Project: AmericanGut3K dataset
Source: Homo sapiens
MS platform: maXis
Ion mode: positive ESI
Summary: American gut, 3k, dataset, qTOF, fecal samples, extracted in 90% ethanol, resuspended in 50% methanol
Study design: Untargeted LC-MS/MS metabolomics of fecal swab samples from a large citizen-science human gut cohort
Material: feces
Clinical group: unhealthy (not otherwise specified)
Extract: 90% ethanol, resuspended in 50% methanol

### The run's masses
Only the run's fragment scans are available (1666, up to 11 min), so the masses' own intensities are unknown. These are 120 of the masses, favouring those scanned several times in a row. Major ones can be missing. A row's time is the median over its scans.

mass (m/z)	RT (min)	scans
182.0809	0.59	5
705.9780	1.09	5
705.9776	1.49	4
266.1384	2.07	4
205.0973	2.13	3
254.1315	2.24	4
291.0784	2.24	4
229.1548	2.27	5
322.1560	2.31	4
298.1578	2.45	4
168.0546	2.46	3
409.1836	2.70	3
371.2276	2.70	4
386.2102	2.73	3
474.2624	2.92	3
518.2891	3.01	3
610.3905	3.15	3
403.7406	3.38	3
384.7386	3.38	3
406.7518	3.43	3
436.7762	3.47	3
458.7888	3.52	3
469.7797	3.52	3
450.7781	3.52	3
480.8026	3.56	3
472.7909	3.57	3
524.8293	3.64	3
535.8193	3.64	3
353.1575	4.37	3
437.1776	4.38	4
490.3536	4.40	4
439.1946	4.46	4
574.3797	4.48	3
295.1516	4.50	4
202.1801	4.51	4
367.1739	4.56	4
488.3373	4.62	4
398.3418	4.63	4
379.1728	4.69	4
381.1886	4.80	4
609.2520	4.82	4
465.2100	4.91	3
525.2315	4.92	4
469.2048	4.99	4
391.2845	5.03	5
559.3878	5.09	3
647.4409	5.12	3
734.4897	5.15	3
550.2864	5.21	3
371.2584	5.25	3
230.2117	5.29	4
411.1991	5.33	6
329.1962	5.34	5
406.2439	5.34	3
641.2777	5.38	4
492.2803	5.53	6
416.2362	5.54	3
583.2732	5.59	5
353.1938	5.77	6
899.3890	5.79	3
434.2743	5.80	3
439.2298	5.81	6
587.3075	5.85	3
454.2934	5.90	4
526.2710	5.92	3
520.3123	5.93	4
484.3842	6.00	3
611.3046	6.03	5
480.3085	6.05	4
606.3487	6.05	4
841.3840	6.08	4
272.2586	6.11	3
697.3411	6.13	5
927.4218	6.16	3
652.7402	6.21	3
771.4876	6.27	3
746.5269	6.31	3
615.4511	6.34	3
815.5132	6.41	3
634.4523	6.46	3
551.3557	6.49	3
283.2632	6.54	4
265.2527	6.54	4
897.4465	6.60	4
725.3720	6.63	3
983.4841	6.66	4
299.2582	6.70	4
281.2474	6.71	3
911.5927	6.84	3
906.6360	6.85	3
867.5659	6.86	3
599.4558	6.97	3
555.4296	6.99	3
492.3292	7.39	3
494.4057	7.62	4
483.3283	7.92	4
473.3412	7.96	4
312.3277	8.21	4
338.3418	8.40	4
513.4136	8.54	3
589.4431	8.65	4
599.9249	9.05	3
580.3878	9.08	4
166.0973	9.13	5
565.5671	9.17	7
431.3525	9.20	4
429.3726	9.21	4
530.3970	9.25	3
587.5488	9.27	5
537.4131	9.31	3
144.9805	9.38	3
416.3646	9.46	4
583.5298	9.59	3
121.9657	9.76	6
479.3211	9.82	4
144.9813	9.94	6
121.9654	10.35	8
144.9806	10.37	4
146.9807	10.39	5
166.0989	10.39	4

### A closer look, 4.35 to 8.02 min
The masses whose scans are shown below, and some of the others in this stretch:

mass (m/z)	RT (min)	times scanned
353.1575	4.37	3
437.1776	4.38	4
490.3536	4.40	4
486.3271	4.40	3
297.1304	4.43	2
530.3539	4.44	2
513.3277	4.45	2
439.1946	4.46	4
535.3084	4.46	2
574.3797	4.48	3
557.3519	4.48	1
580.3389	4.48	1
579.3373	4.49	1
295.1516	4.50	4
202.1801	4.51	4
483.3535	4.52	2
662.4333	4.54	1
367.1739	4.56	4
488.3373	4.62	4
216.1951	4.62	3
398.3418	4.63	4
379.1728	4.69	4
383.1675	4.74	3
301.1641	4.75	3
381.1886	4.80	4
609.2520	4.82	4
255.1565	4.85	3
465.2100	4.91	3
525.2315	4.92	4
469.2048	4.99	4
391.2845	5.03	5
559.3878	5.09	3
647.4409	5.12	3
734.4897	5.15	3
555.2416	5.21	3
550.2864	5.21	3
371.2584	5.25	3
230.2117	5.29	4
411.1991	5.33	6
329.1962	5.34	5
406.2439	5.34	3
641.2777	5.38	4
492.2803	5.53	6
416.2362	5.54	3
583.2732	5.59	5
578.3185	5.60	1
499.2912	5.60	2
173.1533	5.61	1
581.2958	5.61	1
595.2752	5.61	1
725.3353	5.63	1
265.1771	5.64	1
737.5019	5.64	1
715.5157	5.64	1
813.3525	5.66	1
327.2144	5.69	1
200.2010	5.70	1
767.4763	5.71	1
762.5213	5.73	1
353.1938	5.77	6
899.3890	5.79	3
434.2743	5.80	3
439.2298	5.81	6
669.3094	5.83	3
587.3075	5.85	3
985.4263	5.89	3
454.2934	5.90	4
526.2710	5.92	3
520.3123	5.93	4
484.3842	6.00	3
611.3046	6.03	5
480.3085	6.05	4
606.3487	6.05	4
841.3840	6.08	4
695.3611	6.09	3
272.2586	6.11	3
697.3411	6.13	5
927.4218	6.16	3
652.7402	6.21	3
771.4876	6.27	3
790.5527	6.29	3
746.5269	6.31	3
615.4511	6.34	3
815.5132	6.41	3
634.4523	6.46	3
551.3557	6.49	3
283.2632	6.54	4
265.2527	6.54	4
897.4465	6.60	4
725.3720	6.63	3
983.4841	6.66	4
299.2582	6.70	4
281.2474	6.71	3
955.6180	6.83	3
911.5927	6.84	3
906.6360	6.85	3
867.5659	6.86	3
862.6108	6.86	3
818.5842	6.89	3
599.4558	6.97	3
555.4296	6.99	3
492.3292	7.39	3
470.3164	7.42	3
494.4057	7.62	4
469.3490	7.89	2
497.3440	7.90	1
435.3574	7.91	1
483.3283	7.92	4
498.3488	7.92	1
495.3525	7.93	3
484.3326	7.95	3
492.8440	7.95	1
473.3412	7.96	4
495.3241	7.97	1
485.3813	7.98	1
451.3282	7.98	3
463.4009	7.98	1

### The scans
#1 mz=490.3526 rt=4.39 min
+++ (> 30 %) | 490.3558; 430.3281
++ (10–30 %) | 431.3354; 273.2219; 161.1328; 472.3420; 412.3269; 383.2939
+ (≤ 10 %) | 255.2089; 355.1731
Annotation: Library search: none. Formula: undetermined. Losses from the precursor: H2O to 472.3420. Low-mass fragments fit 161.1328 C12H17+.

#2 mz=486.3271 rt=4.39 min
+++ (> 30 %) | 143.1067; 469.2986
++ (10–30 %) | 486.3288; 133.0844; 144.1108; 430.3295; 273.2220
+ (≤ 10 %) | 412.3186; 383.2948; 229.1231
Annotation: [M+NH4]+ of C22H44O10; best candidate, uncertain: CCCCCC(=O)OCCOCCOCCOCCOCCOCCOCCOCCO.
Ranked candidates for C22H44O10 [M+NH4]+:
  55% CCCCCC(=O)OCCOCCOCCOCCOCCOCCOCCOCCO
  45% other

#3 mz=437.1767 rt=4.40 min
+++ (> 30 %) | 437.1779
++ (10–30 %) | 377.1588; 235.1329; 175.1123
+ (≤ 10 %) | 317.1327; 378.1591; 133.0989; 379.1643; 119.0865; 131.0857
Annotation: Best ion formula, uncertain: C20H30NaO9+.

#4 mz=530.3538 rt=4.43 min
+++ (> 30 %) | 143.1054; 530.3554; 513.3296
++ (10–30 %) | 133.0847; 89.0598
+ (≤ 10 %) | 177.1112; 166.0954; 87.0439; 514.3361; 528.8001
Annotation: Fragments: 143.1054 C8H15O2+, 89.0598 C4H9O2+, 87.0439 C4H7O2+. [M+NH4]+ of C24H48O11; best candidate, uncertain: CCCCCC(=O)OCCOCCOCCOCCOCCOCCOCCOCCOCCO. Likely class: Fatty Acyls.
Ranked candidates for C24H48O11 [M+NH4]+:
  68% CCCCCC(=O)OCCOCCOCCOCCOCCOCCOCCOCCOCCO
  32% other

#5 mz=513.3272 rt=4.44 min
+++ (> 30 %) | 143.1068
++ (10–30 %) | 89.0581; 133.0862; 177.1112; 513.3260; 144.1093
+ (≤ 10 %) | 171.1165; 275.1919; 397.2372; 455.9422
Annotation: Elutes with scan 4, and the two masses fit one molecule, C24H48O11, as [M+NH4]+ there and [M+H]+ here. So this ion is probably C24H49O11+.

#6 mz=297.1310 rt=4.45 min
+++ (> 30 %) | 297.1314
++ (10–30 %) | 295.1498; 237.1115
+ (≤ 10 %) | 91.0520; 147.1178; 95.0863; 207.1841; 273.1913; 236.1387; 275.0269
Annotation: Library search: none. Formula: undetermined. Low-mass fragments fit 95.0863 C7H11+.

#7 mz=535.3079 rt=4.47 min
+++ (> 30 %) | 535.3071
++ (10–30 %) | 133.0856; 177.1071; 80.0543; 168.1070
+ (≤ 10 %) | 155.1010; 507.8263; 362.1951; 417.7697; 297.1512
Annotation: Appears at about the same time as scan 4, and together they fit one molecule, C24H48O11, as [M+NH4]+ there and [M+Na]+ here. That would make the ion C24H48NaO11+.

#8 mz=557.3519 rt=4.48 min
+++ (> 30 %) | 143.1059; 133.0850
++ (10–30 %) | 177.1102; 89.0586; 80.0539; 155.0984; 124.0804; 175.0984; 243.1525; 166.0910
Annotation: Ion formula C26H53O12+; adduct and structure open. A better scan would help confirm this.

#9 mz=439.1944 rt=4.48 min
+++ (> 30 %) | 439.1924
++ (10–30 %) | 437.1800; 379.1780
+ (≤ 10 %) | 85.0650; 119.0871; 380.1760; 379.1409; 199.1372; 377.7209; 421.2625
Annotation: Best ion formula, uncertain: C20H32NaO9+. A better scan would help confirm this.

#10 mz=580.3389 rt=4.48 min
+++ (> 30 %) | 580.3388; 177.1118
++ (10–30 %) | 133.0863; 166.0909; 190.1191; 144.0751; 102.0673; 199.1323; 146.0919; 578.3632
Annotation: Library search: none. Formula: undetermined.

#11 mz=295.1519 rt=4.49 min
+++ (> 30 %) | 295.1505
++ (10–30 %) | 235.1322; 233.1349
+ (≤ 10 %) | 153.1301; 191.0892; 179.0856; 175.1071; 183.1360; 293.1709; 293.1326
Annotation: Best ion formula, uncertain: C14H24NaO5+. A better scan would help confirm this.

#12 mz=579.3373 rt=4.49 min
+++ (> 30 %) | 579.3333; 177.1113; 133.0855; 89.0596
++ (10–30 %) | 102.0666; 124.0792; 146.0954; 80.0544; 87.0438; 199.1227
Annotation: Ion C26H52NaO12+, likely [M+Na]+ of C26H52O12; structure open. This ion alone may not settle the call.

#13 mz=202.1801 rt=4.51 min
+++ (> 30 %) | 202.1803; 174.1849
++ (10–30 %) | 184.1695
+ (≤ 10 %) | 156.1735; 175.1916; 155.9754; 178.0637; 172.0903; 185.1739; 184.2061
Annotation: Ion C11H24NO2+, likely [M+H]+ of C11H23NO2; structure open. A better scan would help confirm this.

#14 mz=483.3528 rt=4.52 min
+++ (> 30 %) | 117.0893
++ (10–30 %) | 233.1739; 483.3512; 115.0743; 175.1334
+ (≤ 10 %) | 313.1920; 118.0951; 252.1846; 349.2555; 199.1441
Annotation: Assigned product ions: 349.2555 C18H37O6+, 233.1739 C12H25O4+, 175.1334 C9H19O3+, 115.0743 C6H11O2+. Ion formula C24H51O9+; adduct and structure open. Much of the strong signal is not assigned to this ion.

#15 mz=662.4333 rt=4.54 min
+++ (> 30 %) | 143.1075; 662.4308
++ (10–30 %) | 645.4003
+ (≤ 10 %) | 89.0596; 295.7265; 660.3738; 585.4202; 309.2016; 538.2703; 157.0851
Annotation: Peaks explained: 645.4003 C30H61O14+, 585.4202 C29H61O11+, 89.0596 C4H9O2+. Best ion formula, uncertain: C30H64NO14+.

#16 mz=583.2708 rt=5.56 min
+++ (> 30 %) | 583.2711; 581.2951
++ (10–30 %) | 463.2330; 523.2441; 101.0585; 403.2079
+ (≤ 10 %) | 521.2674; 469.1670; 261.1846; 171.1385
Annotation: Best ion formula, uncertain: C27H44NaO12+. A better scan would help confirm this.

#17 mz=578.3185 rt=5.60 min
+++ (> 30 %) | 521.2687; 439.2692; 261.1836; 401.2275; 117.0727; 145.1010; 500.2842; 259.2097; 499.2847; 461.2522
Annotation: Best ion formula, uncertain: C27H48NO12+. A better scan would help confirm this.

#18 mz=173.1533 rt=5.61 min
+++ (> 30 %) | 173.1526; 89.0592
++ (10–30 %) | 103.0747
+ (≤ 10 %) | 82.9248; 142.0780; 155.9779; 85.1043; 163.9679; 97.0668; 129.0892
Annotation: [M+H]+ of C10H20O2; best candidate, uncertain: Capric acid, CCCCCCCCCC(=O)O.
Ranked candidates for C10H20O2 [M+H]+:
  53% Capric acid, CCCCCCCCCC(=O)O
  3% 1-(1-methoxyprop-1-enoxy)hexane, CC=C(OC)OCCCCCC
  44% other

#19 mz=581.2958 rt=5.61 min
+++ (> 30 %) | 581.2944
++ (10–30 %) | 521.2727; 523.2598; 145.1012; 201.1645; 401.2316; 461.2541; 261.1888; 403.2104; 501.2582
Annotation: Best ion formula, uncertain: C30H45O11+. A better scan would help confirm this.

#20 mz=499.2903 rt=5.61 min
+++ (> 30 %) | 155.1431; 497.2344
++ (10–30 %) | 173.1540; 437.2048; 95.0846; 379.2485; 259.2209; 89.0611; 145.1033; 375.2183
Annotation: Best ion formula, uncertain: C26H43O9+.
Ranked candidates for C26H42O9 [M+H]+:
  14% CC1(C(=O)OC2OC(CO)C(O)C(O)C2O)CCCC2(C)C3CCC4CC3(CCC12)CC4(O)CO
  86% other

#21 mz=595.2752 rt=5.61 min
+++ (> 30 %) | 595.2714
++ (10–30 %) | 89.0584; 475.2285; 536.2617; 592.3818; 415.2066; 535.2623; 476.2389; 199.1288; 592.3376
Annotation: Best ion formula, uncertain: C28H44NaO12+. A better scan would help confirm this.

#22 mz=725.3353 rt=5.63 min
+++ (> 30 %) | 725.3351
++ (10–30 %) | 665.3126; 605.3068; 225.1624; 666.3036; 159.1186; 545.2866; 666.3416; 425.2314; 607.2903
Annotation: Best ion formula, uncertain: C34H54NaO15+. A better scan would help confirm this.

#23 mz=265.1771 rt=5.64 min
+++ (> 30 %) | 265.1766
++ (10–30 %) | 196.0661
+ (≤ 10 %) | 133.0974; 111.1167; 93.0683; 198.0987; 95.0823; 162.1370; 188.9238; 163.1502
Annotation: Ion C14H26NaO3+, likely [M+Na]+ of C14H26O3; structure open. This ion alone may not settle the call.

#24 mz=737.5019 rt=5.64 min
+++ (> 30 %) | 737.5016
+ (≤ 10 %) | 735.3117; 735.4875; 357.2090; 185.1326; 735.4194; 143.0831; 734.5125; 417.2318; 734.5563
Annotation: Best ion formula, uncertain: C36H74NaO13+. This ion alone may not settle the call.

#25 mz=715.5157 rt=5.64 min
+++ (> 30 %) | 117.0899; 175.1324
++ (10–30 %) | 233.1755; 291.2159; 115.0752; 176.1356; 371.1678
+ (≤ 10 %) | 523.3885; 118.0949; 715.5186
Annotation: Assigned ions: 233.1755 C12H25O4+, 175.1324 C9H19O3+, 117.0899 C6H13O2+. [M+H]+ of C36H74O13; best candidate, uncertain: PPG (12), CC(O)COC(C)COC(C)COC(C)COC(C)COC(C)COC(C)COC(C)COC(C)COC(C)COC(C)COC(C)CO. Likely class: Organooxygen compounds.
Ranked candidates for C36H74O13 [M+H]+:
  67% PPG (12), CC(O)COC(C)COC(C)COC(C)COC(C)COC(C)COC(C)COC(C)COC(C)COC(C)COC(C)COC(C)CO
  33% other

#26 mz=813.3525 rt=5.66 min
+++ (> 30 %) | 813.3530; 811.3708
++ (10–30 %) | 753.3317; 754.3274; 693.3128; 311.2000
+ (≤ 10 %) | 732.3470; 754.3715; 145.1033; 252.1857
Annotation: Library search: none. Formula: undetermined. Losses from the precursor: C2H4O2 to 753.3317.

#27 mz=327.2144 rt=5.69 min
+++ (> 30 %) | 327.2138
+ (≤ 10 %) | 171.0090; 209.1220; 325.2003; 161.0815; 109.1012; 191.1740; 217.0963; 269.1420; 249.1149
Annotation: Best ion formula, uncertain: C16H32NaO5+. This ion alone may not settle the call.

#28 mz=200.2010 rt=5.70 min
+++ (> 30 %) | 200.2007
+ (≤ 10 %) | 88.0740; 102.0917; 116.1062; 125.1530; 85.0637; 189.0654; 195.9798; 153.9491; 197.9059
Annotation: Ion C12H26NO+, likely [M+H]+ of C12H25NO; structure open.

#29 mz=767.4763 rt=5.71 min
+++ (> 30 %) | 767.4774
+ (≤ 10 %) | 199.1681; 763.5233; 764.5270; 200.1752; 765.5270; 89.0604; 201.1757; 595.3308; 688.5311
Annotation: Fragments: 595.3308 C26H52NaO13+, 199.1681 C12H23O2+, 89.0604 C4H9O2+. [M+Na]+ of C36H72O15; best candidate, uncertain: CCCCCCCCCC(=O)OCCOCCOCCOCCOCCOCCOCCOCCOCCOCCOCCOCCOCCO.

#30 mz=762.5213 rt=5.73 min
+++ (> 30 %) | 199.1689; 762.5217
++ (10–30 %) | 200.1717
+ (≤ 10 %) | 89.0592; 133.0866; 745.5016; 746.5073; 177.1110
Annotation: Appears at about the same time as scan 29, and the two masses fit one molecule, C36H72O15, as [M+Na]+ there and [M+NH4]+ here. Assigned product ions: 199.1689 C12H23O2+, 89.0592 C4H9O2+. Likely CCCCCCCCCC(=O)OCCOCCOCCOCCOCCOCCOCCOCCOCCOCCOCCOCCOCCO (C36H72O15, [M+NH4]+). Likely class: Fatty Acyls.
Ranked candidates for C36H72O15 [M+NH4]+:
  73% CCCCCCCCCC(=O)OCCOCCOCCOCCOCCOCCOCCOCCOCCOCCOCCOCCOCCO
  27% other

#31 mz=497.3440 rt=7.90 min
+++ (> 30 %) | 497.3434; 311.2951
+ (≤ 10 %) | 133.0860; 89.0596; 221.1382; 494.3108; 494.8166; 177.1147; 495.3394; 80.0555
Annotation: Best ion formula, uncertain: C28H49O7+. A better scan would help confirm this.

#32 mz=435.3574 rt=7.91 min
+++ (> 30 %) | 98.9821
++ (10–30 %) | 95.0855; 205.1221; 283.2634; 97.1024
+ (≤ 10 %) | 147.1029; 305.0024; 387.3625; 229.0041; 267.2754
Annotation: Ion formula C24H52O4P+; adduct and structure open. A better scan would help confirm this. Much of the strong signal is not assigned to this ion.

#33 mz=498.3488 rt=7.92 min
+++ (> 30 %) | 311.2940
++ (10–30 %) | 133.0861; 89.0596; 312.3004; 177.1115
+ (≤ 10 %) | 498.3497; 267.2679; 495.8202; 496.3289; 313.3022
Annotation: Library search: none. Formula: undetermined. Low-mass fragments fit 89.0596 C4H9O2+.

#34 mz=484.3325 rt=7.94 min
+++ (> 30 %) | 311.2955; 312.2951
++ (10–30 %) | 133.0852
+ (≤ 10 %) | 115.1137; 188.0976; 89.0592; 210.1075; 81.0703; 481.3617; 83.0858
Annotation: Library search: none. Formula: undetermined. Low-mass fragments fit 89.0592 C4H9O2+, 81.0703 C6H9+.

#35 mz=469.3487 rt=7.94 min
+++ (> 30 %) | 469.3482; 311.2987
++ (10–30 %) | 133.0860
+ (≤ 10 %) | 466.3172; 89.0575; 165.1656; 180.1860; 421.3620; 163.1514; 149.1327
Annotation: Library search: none. Formula: undetermined. Low-mass fragments fit 149.1327 C11H17+.

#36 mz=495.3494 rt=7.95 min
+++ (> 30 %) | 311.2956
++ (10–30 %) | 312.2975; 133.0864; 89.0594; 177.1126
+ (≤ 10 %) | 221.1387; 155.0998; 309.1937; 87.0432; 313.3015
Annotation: Best ion formula, uncertain: C32H47O4+. A better scan would help confirm this.

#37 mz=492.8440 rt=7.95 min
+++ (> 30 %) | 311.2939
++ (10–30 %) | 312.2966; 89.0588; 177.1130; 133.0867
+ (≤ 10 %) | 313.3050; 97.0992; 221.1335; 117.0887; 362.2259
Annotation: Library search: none. Formula: undetermined. Low-mass fragments fit 89.0588 C4H9O2+.

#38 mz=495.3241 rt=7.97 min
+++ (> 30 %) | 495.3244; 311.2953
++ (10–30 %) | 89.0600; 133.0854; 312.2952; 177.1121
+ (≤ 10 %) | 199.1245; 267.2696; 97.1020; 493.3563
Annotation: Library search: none. Formula: undetermined. Low-mass fragments fit 97.1020 C7H13+, 89.0600 C4H9O2+.

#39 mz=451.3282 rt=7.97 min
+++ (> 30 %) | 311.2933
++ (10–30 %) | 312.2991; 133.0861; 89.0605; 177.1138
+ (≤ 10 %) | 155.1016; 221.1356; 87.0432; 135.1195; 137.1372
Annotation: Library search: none. Formula: undetermined. Low-mass fragments fit 89.0605 C4H9O2+.

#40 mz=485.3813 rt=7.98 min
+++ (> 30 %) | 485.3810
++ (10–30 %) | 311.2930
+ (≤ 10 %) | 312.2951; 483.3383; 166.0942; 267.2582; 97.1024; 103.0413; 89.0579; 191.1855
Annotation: Best ion formula, uncertain: C28H53O6+. A better scan would help confirm this.
Ranked candidates for C28H52O6 [M+H]+:
  20% C=C(C)C(=O)OCCOCCOCCOC(=O)CCCCCCCCCCCCCCCCC
  80% other

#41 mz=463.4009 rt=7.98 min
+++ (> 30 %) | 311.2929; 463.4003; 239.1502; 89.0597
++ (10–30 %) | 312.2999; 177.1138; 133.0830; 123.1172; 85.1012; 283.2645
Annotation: Ion formula C26H55O6+; adduct and structure open. A better scan would help confirm this.

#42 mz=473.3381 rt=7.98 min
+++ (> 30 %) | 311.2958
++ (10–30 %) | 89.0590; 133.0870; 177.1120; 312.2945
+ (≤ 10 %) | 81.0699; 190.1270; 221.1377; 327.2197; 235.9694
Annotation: Best ion formula, uncertain: C28H45N2O4+. A better scan would help confirm this.

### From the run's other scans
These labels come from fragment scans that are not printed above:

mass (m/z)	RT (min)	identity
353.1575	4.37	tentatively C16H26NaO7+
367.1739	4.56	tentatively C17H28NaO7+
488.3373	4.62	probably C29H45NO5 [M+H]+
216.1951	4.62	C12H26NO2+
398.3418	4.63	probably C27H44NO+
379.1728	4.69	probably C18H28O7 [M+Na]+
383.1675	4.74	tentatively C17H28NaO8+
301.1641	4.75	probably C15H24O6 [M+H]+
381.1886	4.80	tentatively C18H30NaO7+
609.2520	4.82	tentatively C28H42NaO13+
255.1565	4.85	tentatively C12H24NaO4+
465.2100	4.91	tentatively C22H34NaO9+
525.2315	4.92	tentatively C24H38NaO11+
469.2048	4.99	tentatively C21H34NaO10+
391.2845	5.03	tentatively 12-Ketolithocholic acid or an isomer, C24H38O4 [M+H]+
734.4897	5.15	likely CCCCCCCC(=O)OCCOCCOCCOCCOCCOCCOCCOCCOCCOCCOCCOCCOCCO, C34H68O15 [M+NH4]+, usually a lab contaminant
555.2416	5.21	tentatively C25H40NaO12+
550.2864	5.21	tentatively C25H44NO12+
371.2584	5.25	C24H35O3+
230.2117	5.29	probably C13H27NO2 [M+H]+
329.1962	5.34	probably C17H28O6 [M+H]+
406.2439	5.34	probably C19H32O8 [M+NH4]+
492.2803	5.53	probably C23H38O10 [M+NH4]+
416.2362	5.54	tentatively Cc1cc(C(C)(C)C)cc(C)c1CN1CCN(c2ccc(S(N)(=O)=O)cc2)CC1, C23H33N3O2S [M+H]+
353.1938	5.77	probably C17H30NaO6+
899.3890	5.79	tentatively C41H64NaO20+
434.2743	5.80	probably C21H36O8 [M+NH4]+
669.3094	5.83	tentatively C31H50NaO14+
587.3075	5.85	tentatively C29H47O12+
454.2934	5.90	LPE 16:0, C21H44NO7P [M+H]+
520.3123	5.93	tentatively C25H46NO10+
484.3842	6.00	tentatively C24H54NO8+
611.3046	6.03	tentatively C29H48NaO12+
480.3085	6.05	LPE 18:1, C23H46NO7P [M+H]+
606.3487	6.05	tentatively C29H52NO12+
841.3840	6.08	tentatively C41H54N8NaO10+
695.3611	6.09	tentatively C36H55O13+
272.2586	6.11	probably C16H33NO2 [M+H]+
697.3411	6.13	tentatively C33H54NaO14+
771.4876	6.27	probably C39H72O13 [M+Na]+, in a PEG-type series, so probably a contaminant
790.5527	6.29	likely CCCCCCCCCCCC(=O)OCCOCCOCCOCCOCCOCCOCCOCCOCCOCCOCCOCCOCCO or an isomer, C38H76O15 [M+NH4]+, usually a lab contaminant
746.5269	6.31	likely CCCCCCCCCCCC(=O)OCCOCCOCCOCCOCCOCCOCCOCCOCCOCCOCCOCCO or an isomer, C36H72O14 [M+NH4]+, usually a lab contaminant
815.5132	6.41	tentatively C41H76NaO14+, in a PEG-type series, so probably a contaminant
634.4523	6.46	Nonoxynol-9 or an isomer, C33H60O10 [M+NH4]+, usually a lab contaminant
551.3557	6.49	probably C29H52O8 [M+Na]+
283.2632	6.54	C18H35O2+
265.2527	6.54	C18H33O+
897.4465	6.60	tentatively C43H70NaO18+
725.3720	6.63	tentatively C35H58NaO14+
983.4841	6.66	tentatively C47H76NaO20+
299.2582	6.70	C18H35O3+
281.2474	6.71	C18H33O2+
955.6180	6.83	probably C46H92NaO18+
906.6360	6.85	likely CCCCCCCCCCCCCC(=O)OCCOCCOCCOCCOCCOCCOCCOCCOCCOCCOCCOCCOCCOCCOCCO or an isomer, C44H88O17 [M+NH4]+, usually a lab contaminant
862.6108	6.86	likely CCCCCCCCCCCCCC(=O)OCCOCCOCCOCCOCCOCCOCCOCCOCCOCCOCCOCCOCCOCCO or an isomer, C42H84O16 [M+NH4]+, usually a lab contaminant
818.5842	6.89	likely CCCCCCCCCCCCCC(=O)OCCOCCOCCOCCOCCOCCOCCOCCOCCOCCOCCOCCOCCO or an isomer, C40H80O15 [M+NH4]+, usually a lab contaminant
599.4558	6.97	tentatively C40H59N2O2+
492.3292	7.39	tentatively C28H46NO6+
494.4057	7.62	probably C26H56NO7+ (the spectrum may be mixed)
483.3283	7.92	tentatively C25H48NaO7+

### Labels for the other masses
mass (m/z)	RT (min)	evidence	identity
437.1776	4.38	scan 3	tentatively C20H30NaO9+
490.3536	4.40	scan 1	unknown
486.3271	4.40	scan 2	tentatively CCCCCC(=O)OCCOCCOCCOCCOCCOCCOCCOCCO, C22H44O10 [M+NH4]+, usually a lab contaminant
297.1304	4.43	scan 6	unknown
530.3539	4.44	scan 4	tentatively CCCCCC(=O)OCCOCCOCCOCCOCCOCCOCCOCCOCCO, C24H48O11 [M+NH4]+, usually a lab contaminant
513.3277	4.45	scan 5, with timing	probably [M+H]+ of the molecule that gives 530.3539 (tentatively CCCCCC(=O)OCCOCCOCCOCCOCCOCCOCCOCCOCCO), usually a lab contaminant
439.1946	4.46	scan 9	tentatively C20H32NaO9+
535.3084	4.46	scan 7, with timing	probably [M+Na]+ of the molecule that gives 530.3539 (tentatively CCCCCC(=O)OCCOCCOCCOCCOCCOCCOCCOCCOCCO), usually a lab contaminant
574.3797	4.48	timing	probably [M+NH4]+ of the molecule that gives 579.3373 (C26H52O12)
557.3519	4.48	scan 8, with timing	probably [M+H]+ of the molecule that gives 579.3373 (C26H52O12)
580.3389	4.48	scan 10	unknown
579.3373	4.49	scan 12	probably C26H52O12 [M+Na]+
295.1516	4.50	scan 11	tentatively C14H24NaO5+
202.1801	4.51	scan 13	probably C11H23NO2 [M+H]+
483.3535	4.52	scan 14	probably C24H51O9+ (the spectrum may be mixed)
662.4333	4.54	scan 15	tentatively C30H64NO14+
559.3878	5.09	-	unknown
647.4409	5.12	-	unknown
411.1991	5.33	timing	probably [M+Na]+ of the molecule that gives 406.2439 (C19H32O8)
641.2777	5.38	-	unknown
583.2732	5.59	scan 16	tentatively C27H44NaO12+
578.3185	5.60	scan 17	tentatively C27H48NO12+
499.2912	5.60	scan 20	tentatively C26H43O9+
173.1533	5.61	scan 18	tentatively Capric acid, C10H20O2 [M+H]+
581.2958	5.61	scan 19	tentatively C30H45O11+
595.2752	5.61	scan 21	tentatively C28H44NaO12+
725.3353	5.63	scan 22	tentatively C34H54NaO15+
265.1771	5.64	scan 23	probably C14H26O3 [M+Na]+
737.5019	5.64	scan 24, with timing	probably [M+Na]+ of the molecule that gives 715.5157 (tentatively PPG (12)), usually a lab contaminant
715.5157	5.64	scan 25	tentatively PPG (12), C36H74O13 [M+H]+, usually a lab contaminant
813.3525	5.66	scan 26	unknown
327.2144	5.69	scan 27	tentatively C16H32NaO5+
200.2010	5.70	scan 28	probably C12H25NO [M+H]+
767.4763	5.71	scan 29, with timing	probably [M+Na]+ of the molecule that gives 762.5213 (C36H72O15), usually a lab contaminant
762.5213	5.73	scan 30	likely CCCCCCCCCC(=O)OCCOCCOCCOCCOCCOCCOCCOCCOCCOCCOCCOCCOCCO, C36H72O15 [M+NH4]+, usually a lab contaminant
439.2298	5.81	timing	probably [M+Na]+ of the molecule that gives 434.2743 (C21H36O8)
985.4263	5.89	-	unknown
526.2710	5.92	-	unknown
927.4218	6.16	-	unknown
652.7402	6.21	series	probably an ethoxylated polymer, one of a series 44.026 Da apart in neutral mass
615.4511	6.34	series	probably an ethoxylated polymer, one of a series 44.026 Da apart in neutral mass
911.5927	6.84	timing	probably [M+Na]+ of the molecule that gives 906.6360 (C44H88O17), usually a lab contaminant
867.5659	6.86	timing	probably [M+Na]+ of the molecule that gives 862.6108 (C42H84O16), usually a lab contaminant
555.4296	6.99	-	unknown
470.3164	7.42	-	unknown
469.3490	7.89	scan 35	unknown
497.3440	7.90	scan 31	tentatively C28H49O7+
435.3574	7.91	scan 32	probably C24H52O4P+ (the spectrum may be mixed)
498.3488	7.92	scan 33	unknown
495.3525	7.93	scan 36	tentatively C32H47O4+, in a PEG-type series, so probably a contaminant
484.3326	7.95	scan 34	unknown
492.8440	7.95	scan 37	unknown
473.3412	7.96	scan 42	tentatively C28H45N2O4+
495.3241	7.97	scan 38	unknown
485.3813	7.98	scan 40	tentatively C28H53O6+
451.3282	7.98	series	probably an ethoxylated polymer, one of a series 44.026 Da apart in neutral mass
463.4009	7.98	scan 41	probably C26H55O6+

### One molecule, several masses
- At 4.44 min, 3 masses probably come from one molecule, tentatively CCCCCC(=O)OCCOCCOCCOCCOCCOCCOCCOCCOCCO (C24H48O11), usually a lab contaminant: 530.3539 [M+NH4]+, 513.3277 [M+H]+ and 535.3084 [M+Na]+.
- At 4.49 min, 3 masses probably come from one molecule, C26H52O12: 579.3373 [M+Na]+, 557.3519 [M+H]+ and 574.3797 [M+NH4]+.
- At 5.34 min, 2 masses probably come from one molecule, C19H32O8: 406.2439 [M+NH4]+ and 411.1991 [M+Na]+.
- At 5.64 min, 2 masses probably come from one molecule, tentatively PPG (12) (C36H74O13), usually a lab contaminant: 715.5157 [M+H]+ and 737.5019 [M+Na]+.
- At 5.73 min, 2 masses probably come from one molecule, likely CCCCCCCCCC(=O)OCCOCCOCCOCCOCCOCCOCCOCCOCCOCCOCCOCCOCCO (C36H72O15), usually a lab contaminant: 762.5213 [M+NH4]+ and 767.4763 [M+Na]+.
- At 5.80 min, 2 masses probably come from one molecule, C21H36O8: 434.2743 [M+NH4]+ and 439.2298 [M+Na]+.
- At 6.85 min, 2 masses probably come from one molecule, likely CCCCCCCCCCCCCC(=O)OCCOCCOCCOCCOCCOCCOCCOCCOCCOCCOCCOCCOCCOCCOCCO or an isomer (C44H88O17), usually a lab contaminant: 906.6360 [M+NH4]+ and 911.5927 [M+Na]+.
- At 6.86 min, 2 masses probably come from one molecule, likely CCCCCCCCCCCCCC(=O)OCCOCCOCCOCCOCCOCCOCCOCCOCCOCCOCCOCCOCCOCCO or an isomer (C42H84O16), usually a lab contaminant: 862.6108 [M+NH4]+ and 867.5659 [M+Na]+.